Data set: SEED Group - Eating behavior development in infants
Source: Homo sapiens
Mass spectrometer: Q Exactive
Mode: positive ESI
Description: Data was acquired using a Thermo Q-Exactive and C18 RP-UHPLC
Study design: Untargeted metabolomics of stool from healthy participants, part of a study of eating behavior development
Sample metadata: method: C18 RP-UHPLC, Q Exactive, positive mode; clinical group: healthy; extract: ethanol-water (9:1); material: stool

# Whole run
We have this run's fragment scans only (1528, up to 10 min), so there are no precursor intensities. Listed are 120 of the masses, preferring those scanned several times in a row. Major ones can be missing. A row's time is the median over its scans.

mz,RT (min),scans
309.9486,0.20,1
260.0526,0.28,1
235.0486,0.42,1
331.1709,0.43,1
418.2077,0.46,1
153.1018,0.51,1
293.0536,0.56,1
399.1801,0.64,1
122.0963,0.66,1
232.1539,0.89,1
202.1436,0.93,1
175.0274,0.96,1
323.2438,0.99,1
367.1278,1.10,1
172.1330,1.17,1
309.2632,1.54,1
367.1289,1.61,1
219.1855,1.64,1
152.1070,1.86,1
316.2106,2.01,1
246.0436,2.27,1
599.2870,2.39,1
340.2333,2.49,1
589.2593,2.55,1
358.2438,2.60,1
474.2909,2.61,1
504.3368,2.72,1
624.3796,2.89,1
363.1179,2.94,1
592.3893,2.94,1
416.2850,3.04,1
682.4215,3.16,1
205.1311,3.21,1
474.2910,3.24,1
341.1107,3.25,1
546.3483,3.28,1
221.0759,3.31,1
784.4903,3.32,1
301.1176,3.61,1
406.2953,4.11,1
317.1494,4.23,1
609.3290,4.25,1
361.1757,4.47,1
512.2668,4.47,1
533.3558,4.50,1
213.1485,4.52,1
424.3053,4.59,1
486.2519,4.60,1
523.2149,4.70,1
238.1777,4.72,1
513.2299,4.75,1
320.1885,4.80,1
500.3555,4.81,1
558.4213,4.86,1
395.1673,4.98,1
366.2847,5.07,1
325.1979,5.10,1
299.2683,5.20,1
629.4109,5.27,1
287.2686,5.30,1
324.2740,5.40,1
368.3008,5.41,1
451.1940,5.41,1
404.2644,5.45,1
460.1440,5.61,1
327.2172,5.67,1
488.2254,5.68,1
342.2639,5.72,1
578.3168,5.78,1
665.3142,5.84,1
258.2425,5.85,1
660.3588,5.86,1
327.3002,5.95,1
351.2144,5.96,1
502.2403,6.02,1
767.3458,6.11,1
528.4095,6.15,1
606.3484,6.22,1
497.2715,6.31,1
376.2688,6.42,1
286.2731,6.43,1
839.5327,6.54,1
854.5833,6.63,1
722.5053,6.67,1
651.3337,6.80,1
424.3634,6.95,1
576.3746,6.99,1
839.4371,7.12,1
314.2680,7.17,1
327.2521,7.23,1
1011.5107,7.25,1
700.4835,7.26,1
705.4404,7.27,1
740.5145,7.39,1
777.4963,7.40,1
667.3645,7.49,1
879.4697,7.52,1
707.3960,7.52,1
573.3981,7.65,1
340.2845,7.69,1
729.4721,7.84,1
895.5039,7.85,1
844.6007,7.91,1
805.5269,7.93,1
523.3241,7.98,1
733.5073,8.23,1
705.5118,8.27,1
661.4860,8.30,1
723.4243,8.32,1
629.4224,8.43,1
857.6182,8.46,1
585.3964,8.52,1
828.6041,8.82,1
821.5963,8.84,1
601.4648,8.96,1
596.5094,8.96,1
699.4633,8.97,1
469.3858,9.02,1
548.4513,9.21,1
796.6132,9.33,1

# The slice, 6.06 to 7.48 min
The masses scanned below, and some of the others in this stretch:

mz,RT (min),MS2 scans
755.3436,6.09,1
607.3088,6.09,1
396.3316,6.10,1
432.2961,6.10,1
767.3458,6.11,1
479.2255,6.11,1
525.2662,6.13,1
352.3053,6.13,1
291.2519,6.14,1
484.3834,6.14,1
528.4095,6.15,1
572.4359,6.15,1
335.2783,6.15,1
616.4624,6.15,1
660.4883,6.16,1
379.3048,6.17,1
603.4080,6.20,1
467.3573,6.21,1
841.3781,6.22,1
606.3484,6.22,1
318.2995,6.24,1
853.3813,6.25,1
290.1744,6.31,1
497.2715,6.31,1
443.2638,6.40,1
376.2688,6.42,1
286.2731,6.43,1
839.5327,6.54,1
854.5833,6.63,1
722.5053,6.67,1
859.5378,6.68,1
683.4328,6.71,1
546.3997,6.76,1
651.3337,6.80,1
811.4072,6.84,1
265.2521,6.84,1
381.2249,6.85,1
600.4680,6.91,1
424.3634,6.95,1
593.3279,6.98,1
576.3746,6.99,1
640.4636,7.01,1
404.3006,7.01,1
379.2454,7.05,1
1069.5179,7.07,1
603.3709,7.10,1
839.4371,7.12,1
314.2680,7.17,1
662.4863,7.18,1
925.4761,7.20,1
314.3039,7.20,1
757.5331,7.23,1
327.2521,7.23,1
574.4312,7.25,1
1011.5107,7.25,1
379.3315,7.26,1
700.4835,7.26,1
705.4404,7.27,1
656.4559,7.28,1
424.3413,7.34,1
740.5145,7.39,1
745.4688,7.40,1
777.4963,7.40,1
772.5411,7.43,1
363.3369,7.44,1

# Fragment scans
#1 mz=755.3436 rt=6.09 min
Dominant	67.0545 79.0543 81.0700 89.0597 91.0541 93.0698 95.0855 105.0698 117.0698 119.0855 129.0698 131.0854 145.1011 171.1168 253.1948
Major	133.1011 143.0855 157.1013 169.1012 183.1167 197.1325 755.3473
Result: Tentative formulas, best first: C32H55N2O18+ 0.51; C44H51O11+ 0.15. Under C32H55N2O18+: assigned ions: 253.1948 C19H25+, 197.1325 C15H17+, 183.1167 C14H15+, 171.1168 C13H15+, 169.1012 C13H13+, 157.1013 C12H13+, 145.1011 C11H13+, 143.0855 C11H11+, 131.0854 C10H11+, 129.0698 C10H9+, 119.0855 C9H11+, 117.0698 C9H9+, 105.0698 C8H9+, 95.0855 C7H11+, 93.0698 C7H9+, 91.0541 C7H7+, 89.0597 C4H9O2+, 81.0700 C6H9+, 79.0543 C6H7+, 67.0545 C5H7+.

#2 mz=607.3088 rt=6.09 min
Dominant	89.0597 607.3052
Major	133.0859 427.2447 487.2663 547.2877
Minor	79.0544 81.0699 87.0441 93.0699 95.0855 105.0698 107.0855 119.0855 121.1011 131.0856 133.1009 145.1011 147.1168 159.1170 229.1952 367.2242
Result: Losses from the precursor: C2H4O2 to 547.2877, C6H12O6 to 427.2447. Low-mass fragments fit 159.1170 C12H15+, 147.1168 C11H15+, 145.1011 C11H13+, 131.0856 C10H11+, 121.1011 C9H13+, 119.0855 C9H11+, 107.0855 C8H11+, 105.0698 C8H9+, 95.0855 C7H11+, 93.0699 C7H9+, 89.0597 C4H9O2+, 87.0441 C4H7O2+, 81.0699 C6H9+, 79.0544 C6H7+. Tentative formulas, best first: C30H48NaO11+ 0.28.

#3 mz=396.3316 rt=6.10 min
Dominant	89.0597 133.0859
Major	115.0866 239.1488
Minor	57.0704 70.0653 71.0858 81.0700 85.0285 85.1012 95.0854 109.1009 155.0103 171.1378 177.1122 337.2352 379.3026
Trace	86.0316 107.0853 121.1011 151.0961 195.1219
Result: [M+NH4]+ of C20H42O6; a weak lead is 2-[2-[2-[2-(2-decoxyethoxy)ethoxy]ethoxy]ethoxy]ethanol, CCCCCCCCCCOCCOCCOCCOCCOCCO or something close to it. Class: Organooxygen compounds.
Annotated peaks:
  239.1488: C10H23O6+ (C10H23N lost)
  195.1219: C8H19O5+
  177.1122: C8H17O4+
  171.1378: C10H19O2+
  151.0961: C6H15O4+
  121.1011: C9H13+
  109.1009: C8H13+
  107.0853: C8H11+
  95.0854: C7H11+
  89.0597: C4H9O2+
  85.1012: C6H13+
  85.0285: C4H5O2+
  81.0700: C6H9+
  71.0858: C5H11+
  57.0704: C4H9+

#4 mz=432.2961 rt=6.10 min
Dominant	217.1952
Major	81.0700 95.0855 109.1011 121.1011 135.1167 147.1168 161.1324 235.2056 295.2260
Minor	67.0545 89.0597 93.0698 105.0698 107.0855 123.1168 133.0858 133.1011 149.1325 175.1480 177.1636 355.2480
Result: Likely formula C22H38O7 ([M+NH4]+, ion C22H42NO7+).
Annotated peaks:
  355.2480: C20H35O5+ (C2H7NO2 lost)
  295.2260: C18H31O3+ (C4H11NO4 lost)
  235.2056: C16H27O+ (C6H15NO6 lost)
  217.1952: C16H25+
  177.1636: C13H21+
  175.1480: C13H19+
  161.1324: C12H17+
  149.1325: C11H17+
  147.1168: C11H15+
  135.1167: C10H15+
  123.1168: C9H15+
  121.1011: C9H13+
  109.1011: C8H13+
  107.0855: C8H11+
  105.0698: C8H9+
  95.0855: C7H11+
  93.0698: C7H9+
  89.0597: C4H9O2+
  81.0700: C6H9+
  67.0545: C5H7+

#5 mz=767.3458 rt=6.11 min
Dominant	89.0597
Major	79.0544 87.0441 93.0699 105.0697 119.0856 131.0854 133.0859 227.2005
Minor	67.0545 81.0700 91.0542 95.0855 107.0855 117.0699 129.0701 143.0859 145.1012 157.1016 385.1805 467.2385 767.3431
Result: Tentative composition C36H56NaO16+. Another ion of the same compound would help confirm this.
Annotated peaks:
  767.3431: C36H56NaO16+ precursor
  467.2385: C26H36NaO6+
  385.1805: C26H25O3+
  227.2005: C14H27O2+
  157.1016: C12H13+
  145.1012: C11H13+
  143.0859: C11H11+
  131.0854: C10H11+
  129.0701: C10H9+
  119.0856: C9H11+
  117.0699: C9H9+
  107.0855: C8H11+
  105.0697: C8H9+
  95.0855: C7H11+
  93.0699: C7H9+
  91.0542: C7H7+
  89.0597: C4H9O2+
  87.0441: C4H7O2+
  81.0700: C6H9+
  79.0544: C6H7+
  67.0545: C5H7+

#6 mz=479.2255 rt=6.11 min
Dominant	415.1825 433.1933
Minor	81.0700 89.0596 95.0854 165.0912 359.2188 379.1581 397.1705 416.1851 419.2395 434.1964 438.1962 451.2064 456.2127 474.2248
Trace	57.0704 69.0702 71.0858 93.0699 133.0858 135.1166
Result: Low-mass fragments fit 95.0854 C7H11+, 89.0596 C4H9O2+, 81.0700 C6H9+.

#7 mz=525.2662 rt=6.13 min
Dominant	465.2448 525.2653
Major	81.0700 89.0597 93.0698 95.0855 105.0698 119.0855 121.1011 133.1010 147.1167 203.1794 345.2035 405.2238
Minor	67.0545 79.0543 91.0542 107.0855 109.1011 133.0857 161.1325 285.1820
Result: Losses from the precursor: C2H4O2 to 465.2448, C6H12O6 to 345.2035. Low-mass fragments fit 161.1325 C12H17+, 147.1167 C11H15+, 121.1011 C9H13+, 119.0855 C9H11+, 109.1011 C8H13+, 107.0855 C8H11+, 105.0698 C8H9+, 95.0855 C7H11+, 93.0698 C7H9+, 91.0542 C7H7+, 89.0597 C4H9O2+, 81.0700 C6H9+, 79.0543 C6H7+, 67.0545 C5H7+. Tentative formulas, best first: C22H41N2O12+ 0.09.

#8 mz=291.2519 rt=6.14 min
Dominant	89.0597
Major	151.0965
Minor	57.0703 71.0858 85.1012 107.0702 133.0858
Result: [M+H]+ of C16H34O4; a weak lead is 2-[2-(2-decoxyethoxy)ethoxy]ethanol, CCCCCCCCCCOCCOCCOCCO or something close to it. Class: Organooxygen compounds.
Annotated peaks:
  151.0965: C6H15O4+ (C10H20 lost)
  107.0702: C4H11O3+ (C12H24O lost)
  85.1012: C6H13+
  71.0858: C5H11+
  57.0703: C4H9+

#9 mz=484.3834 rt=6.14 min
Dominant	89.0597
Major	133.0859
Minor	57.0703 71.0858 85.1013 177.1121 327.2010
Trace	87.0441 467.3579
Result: [M+NH4]+ of C24H50O8; a weak lead is CCCCCCCCCCOCCOCCOCCOCCOCCOCCOCCO or something close to it.
Annotated peaks:
  327.2010: C14H31O8+ (C10H23N lost)
  177.1121: C8H17O4+
  89.0597: C4H9O2+
  85.1013: C6H13+
  71.0858: C5H11+
  57.0703: C4H9+

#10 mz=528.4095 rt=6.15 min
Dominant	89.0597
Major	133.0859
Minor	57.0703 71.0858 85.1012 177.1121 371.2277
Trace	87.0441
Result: Likely CCCCCCCCCCOCCOCCOCCOCCOCCOCCOCCOCCO or a close isomer (C26H54O9, [M+NH4]+). Class: Organooxygen compounds.
Annotated peaks:
  371.2277: C16H35O9+ (C10H23N lost)
  177.1121: C8H17O4+
  89.0597: C4H9O2+
  87.0441: C4H7O2+
  85.1012: C6H13+
  71.0858: C5H11+
  57.0703: C4H9+

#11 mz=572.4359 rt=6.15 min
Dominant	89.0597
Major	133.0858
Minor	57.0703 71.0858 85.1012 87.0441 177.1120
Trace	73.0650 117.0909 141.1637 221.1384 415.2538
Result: [M+NH4]+ of C28H58O10; a weak lead is CCCCCCCCCCOCCOCCOCCOCCOCCOCCOCCOCCOCCO or something close to it. Class: Organooxygen compounds.
Annotated peaks:
  415.2538: C18H39O10+ (C10H23N lost)
  177.1120: C8H17O4+
  89.0597: C4H9O2+
  87.0441: C4H7O2+
  85.1012: C6H13+
  71.0858: C5H11+
  57.0703: C4H9+

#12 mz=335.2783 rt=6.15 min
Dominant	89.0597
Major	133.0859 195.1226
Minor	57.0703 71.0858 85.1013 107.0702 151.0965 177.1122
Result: [M+H]+ of C18H38O5; a weak lead is 2-[2-[2-(2-decoxyethoxy)ethoxy]ethoxy]ethanol, CCCCCCCCCCOCCOCCOCCOCCO or something close to it.
Annotated peaks:
  195.1226: C8H19O5+ (C10H20 lost)
  151.0965: C6H15O4+ (C12H24O lost)
  107.0702: C4H11O3+
  85.1013: C6H13+
  71.0858: C5H11+
  57.0703: C4H9+

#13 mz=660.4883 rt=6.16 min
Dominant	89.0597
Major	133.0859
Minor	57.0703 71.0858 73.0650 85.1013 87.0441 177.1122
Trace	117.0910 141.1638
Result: [M+NH4]+ of C32H66O12; a weak lead is CCCCCCCCCCOCCOCCOCCOCCOCCOCCOCCOCCOCCOCCOCCO or something close to it. Class: Organooxygen compounds.
Annotated peaks:
  177.1122: C8H17O4+
  117.0910: C6H13O2+
  89.0597: C4H9O2+
  87.0441: C4H7O2+
  85.1013: C6H13+
  73.0650: C4H9O+
  71.0858: C5H11+
  57.0703: C4H9+

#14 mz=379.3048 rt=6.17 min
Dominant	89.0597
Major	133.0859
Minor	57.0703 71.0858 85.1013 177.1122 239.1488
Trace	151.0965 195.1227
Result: Comes out with scan 3, and together they fit one molecule, C20H42O6, as [M+NH4]+ there and [M+H]+ here. [M+H]+ of C20H42O6; a weak lead is 2-[2-[2-[2-(2-decoxyethoxy)ethoxy]ethoxy]ethoxy]ethanol, CCCCCCCCCCOCCOCCOCCOCCOCCO or something close to it. Class: Organooxygen compounds.
Annotated peaks:
  239.1488: C10H23O6+ (C10H20 lost)
  195.1227: C8H19O5+ (C12H24O lost)
  177.1122: C8H17O4+
  89.0597: C4H9O2+
  85.1013: C6H13+
  71.0858: C5H11+
  57.0703: C4H9+

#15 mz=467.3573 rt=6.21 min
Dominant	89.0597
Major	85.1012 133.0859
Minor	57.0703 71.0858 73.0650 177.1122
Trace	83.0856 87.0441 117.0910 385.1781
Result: Appears at about the same time as scan 9, and the two masses fit one molecule, C24H50O8, as [M+NH4]+ there and [M+H]+ here. [M+H]+ of C24H50O8; a weak lead is CCCCCCCCCCOCCOCCOCCOCCOCCOCCOCCO or something close to it. Class: Organooxygen compounds.
Annotated peaks:
  177.1122: C8H17O4+
  89.0597: C4H9O2+
  85.1012: C6H13+
  73.0650: C4H9O+
  71.0858: C5H11+
  57.0703: C4H9+

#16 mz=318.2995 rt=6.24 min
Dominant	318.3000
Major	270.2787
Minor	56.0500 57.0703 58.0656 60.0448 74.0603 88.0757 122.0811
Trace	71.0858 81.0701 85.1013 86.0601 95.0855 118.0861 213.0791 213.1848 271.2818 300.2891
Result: [M+H]+ of C18H39NO3; a weak lead is N,N-bis(2-hydroxyethyl)tetradecan-1-amine oxide, CCCCCCCCCCCCCC[N+]([O-])(CCO)CCO or something close to it. Class: Organonitrogen compounds.
Annotated peaks:
  318.3000: C18H40NO3+ precursor
  300.2891: C18H38NO2+ (H2O lost)
  270.2787: C17H36NO+ (CH4O2 lost)
  122.0811: C4H12NO3+ (C14H28 lost)
  118.0861: C5H12NO2+
  95.0855: C7H11+
  88.0757: C4H10NO+
  86.0601: C4H8NO+
  85.1013: C6H13+
  74.0603: C3H8NO+
  71.0858: C5H11+
  60.0448: C2H6NO+
  58.0656: C3H8N+
  57.0703: C4H9+
  56.0500: C3H6N+

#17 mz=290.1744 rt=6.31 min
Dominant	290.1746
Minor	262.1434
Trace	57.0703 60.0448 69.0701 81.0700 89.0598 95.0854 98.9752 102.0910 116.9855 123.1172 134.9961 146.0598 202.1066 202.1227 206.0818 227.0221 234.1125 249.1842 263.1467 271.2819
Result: Tentative composition C17H24NO3+.
Annotated peaks:
  290.1746: C17H24NO3+ precursor
  262.1434: C15H20NO3+ (C2H4 lost)
  234.1125: C13H16NO3+ (C4H8 lost)
  206.0818: C11H12NO3+ (C6H12 lost)
  202.1227: C13H16NO+ (C4H8O2 lost)
  146.0598: C9H8NO+ (C8H16O2 lost)
  123.1172: C9H15+ (C8H9NO3 lost)
  102.0910: C5H12NO+ (C12H12O2 lost)
  95.0854: C7H11+ (C10H13NO3 lost)
  81.0700: C6H9+
  69.0701: C5H9+
  60.0448: C2H6NO+
  57.0703: C4H9+

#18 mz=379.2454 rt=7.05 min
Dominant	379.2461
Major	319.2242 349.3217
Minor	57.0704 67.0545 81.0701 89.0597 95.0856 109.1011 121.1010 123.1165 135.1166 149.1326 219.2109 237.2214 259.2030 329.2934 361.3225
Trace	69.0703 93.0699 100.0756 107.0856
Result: Likely formula C20H36O5 ([M+Na]+, ion C20H36NaO5+).
Annotated peaks:
  379.2461: C20H36NaO5+ precursor
  319.2242: C18H32NaO3+ (C2H4O2 lost)
  259.2030: C16H28NaO+ (C4H8O4 lost)
  237.2214: C16H29O+ (C4H7NaO4 lost)
  219.2109: C16H27+ (C4H9NaO5 lost)
  149.1326: C11H17+
  135.1166: C10H15+
  123.1165: C9H15+
  121.1010: C9H13+
  109.1011: C8H13+
  107.0856: C8H11+
  95.0856: C7H11+
  93.0699: C7H9+
  81.0701: C6H9+
  69.0703: C5H9+
  67.0545: C5H7+
  57.0704: C4H9+

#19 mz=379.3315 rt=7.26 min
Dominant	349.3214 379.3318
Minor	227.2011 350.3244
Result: Tentative composition C23H43N2O2+.
Annotated peaks:
  379.3318: C23H43N2O2+ precursor
  349.3214: C22H41N2O+ (CH2O lost)
  227.2011: C14H27O2+ (C9H16N2 lost)

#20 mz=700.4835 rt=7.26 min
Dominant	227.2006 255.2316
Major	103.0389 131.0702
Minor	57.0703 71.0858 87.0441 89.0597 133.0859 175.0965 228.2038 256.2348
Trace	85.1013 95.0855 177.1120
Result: Likely formula C34H66O13 ([M+NH4]+, ion C34H70NO13+).
Annotated peaks:
  255.2316: C16H31O2+
  227.2006: C14H27O2+
  175.0965: C8H15O4+
  131.0702: C6H11O3+
  103.0389: C4H7O3+
  89.0597: C4H9O2+
  87.0441: C4H7O2+
  71.0858: C5H11+
  57.0703: C4H9+
Candidates for C34H66O13 [M+NH4]+, with the chance of each:
  CCCCCCCCCCCCCC(=O)OCCOCCOCCOCCOCCOCCOCCOCCOCCOCC(=O)O (in silico): 15%
  none of these: 85%

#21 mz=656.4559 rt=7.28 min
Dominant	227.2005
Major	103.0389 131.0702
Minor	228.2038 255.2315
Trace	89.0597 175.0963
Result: Likely formula C32H62O12 ([M+NH4]+, ion C32H66NO12+). Class: Fatty Acyls.
Annotated peaks:
  255.2315: C16H31O2+
  227.2005: C14H27O2+
  131.0702: C6H11O3+
  103.0389: C4H7O3+
  89.0597: C4H9O2+

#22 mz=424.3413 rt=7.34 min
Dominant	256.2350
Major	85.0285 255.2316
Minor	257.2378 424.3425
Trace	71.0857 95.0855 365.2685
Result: Tentative composition C25H46NO4+. Another ion of the same compound would help confirm this. Much of the strong signal is not assigned to this ion.

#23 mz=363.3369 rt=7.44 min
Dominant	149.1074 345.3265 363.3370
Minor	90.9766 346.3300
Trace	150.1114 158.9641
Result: Likely formula C23H42N2O ([M+H]+, ion C23H43N2O+).
Annotated peaks:
  363.3370: C23H43N2O+ precursor
  345.3265: C23H41N2+ (H2O lost)
  149.1074: C9H13N2+

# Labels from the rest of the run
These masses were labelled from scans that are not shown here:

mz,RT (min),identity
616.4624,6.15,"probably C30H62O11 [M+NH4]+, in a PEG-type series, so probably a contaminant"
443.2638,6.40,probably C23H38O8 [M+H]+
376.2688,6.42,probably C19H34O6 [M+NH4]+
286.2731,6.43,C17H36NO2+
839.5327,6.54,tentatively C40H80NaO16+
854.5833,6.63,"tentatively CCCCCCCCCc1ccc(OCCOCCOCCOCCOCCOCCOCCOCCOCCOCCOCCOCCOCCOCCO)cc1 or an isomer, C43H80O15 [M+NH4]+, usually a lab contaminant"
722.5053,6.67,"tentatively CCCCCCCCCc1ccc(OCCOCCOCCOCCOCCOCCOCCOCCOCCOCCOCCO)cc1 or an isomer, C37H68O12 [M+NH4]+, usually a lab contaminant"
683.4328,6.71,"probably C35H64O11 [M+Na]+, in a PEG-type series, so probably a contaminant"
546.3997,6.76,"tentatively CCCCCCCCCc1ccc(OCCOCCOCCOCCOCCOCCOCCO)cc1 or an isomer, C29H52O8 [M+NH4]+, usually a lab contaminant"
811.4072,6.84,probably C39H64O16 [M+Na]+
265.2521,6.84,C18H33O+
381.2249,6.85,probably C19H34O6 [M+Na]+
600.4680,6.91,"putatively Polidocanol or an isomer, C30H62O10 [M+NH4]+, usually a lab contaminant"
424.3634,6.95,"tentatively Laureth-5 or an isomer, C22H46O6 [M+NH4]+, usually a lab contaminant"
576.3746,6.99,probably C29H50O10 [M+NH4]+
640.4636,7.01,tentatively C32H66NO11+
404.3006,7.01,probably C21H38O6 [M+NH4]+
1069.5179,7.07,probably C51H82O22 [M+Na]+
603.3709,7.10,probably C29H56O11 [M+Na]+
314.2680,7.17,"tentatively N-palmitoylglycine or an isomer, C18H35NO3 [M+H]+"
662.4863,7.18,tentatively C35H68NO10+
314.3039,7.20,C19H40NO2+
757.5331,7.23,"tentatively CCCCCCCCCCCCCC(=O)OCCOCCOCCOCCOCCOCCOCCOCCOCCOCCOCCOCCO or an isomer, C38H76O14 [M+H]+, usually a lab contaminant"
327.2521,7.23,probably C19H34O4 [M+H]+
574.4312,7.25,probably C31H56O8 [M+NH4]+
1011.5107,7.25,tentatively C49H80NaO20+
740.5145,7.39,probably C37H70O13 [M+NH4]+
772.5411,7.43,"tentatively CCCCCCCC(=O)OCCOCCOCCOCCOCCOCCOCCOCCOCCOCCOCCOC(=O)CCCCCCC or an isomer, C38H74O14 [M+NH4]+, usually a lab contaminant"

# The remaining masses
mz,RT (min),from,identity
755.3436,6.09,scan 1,unassigned
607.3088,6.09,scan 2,unassigned
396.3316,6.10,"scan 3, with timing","probably [M+NH4]+ of the molecule that gives 379.3048 (C20H42O6), usually a lab contaminant"
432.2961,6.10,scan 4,probably C22H38O7 [M+NH4]+
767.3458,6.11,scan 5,tentatively C36H56NaO16+
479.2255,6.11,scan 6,unassigned
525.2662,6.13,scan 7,unassigned
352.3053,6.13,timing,"probably [M+NH4]+ of the molecule that gives 335.2783 (C18H38O5), usually a lab contaminant"
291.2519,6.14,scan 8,"tentatively 2-[2-(2-decoxyethoxy)ethoxy]ethanol or an isomer, C16H34O4 [M+H]+, usually a lab contaminant"
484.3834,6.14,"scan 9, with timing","probably [M+NH4]+ of the molecule that gives 467.3573 (tentatively CCCCCCCCCCOCCOCCOCCOCCOCCOCCOCCO or an isomer), usually a lab contaminant"
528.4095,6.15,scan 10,"likely CCCCCCCCCCOCCOCCOCCOCCOCCOCCOCCOCCO or an isomer, C26H54O9 [M+NH4]+, usually a lab contaminant"
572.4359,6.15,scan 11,"tentatively CCCCCCCCCCOCCOCCOCCOCCOCCOCCOCCOCCOCCO or an isomer, C28H58O10 [M+NH4]+, usually a lab contaminant"
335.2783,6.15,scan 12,"tentatively 2-[2-[2-(2-decoxyethoxy)ethoxy]ethoxy]ethanol or an isomer, C18H38O5 [M+H]+, usually a lab contaminant"
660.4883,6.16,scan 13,"tentatively CCCCCCCCCCOCCOCCOCCOCCOCCOCCOCCOCCOCCOCCOCCO or an isomer, C32H66O12 [M+NH4]+, usually a lab contaminant"
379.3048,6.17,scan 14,"tentatively 2-[2-[2-[2-(2-decoxyethoxy)ethoxy]ethoxy]ethoxy]ethanol or an isomer, C20H42O6 [M+H]+, usually a lab contaminant"
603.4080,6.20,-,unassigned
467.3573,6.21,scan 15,"tentatively CCCCCCCCCCOCCOCCOCCOCCOCCOCCOCCO or an isomer, C24H50O8 [M+H]+, usually a lab contaminant"
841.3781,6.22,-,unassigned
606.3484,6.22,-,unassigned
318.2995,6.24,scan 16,"tentatively N,N-bis(2-hydroxyethyl)tetradecan-1-amine oxide or an isomer, C18H39NO3 [M+H]+, usually a lab contaminant"
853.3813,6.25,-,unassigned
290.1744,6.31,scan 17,tentatively C17H24NO3+
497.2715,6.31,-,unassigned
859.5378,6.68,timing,"probably [M+Na]+ of the molecule that gives 854.5833 (C43H80O15), usually a lab contaminant"
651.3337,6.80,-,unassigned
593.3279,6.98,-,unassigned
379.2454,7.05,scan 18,probably C20H36O5 [M+Na]+
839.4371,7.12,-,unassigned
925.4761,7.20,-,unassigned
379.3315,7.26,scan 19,tentatively C23H43N2O2+
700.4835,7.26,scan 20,probably C34H66O13 [M+NH4]+
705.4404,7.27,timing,probably [M+Na]+ of the molecule that gives 700.4835 (C34H66O13)
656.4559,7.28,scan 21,probably C32H62O12 [M+NH4]+
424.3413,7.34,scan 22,tentatively C25H46NO4+ (the spectrum may be mixed)
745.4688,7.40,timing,probably [M+Na]+ of the molecule that gives 740.5145 (C37H70O13)
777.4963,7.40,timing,"probably [M+Na]+ of the molecule that gives 772.5411 (C38H74O14), usually a lab contaminant"
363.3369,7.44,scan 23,probably C23H42N2O [M+H]+

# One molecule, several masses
- At 6.15 min, 2 masses probably come from one molecule, tentatively 2-[2-[2-(2-decoxyethoxy)ethoxy]ethoxy]ethanol or an isomer (C18H38O5), usually a lab contaminant: 335.2783 [M+H]+ and 352.3053 [M+NH4]+.
- At 6.17 min, 2 masses probably come from one molecule, tentatively 2-[2-[2-[2-(2-decoxyethoxy)ethoxy]ethoxy]ethoxy]ethanol or an isomer (C20H42O6), usually a lab contaminant: 379.3048 [M+H]+ and 396.3316 [M+NH4]+.
- At 6.21 min, 2 masses probably come from one molecule, tentatively CCCCCCCCCCOCCOCCOCCOCCOCCOCCOCCO or an isomer (C24H50O8), usually a lab contaminant: 467.3573 [M+H]+ and 484.3834 [M+NH4]+.
- At 6.63 min, 2 masses probably come from one molecule, tentatively CCCCCCCCCc1ccc(OCCOCCOCCOCCOCCOCCOCCOCCOCCOCCOCCOCCOCCOCCO)cc1 or an isomer (C43H80O15), usually a lab contaminant: 854.5833 [M+NH4]+ and 859.5378 [M+Na]+.
- At 7.26 min, 2 masses probably come from one molecule, C34H66O13: 700.4835 [M+NH4]+ and 705.4404 [M+Na]+.
- At 7.39 min, 2 masses probably come from one molecule, C37H70O13: 740.5145 [M+NH4]+ and 745.4688 [M+Na]+.
- At 7.43 min, 2 masses probably come from one molecule, tentatively CCCCCCCC(=O)OCCOCCOCCOCCOCCOCCOCCOCCOCCOCCOCCOC(=O)CCCCCCC or an isomer (C38H74O14), usually a lab contaminant: 772.5411 [M+NH4]+ and 777.4963 [M+Na]+.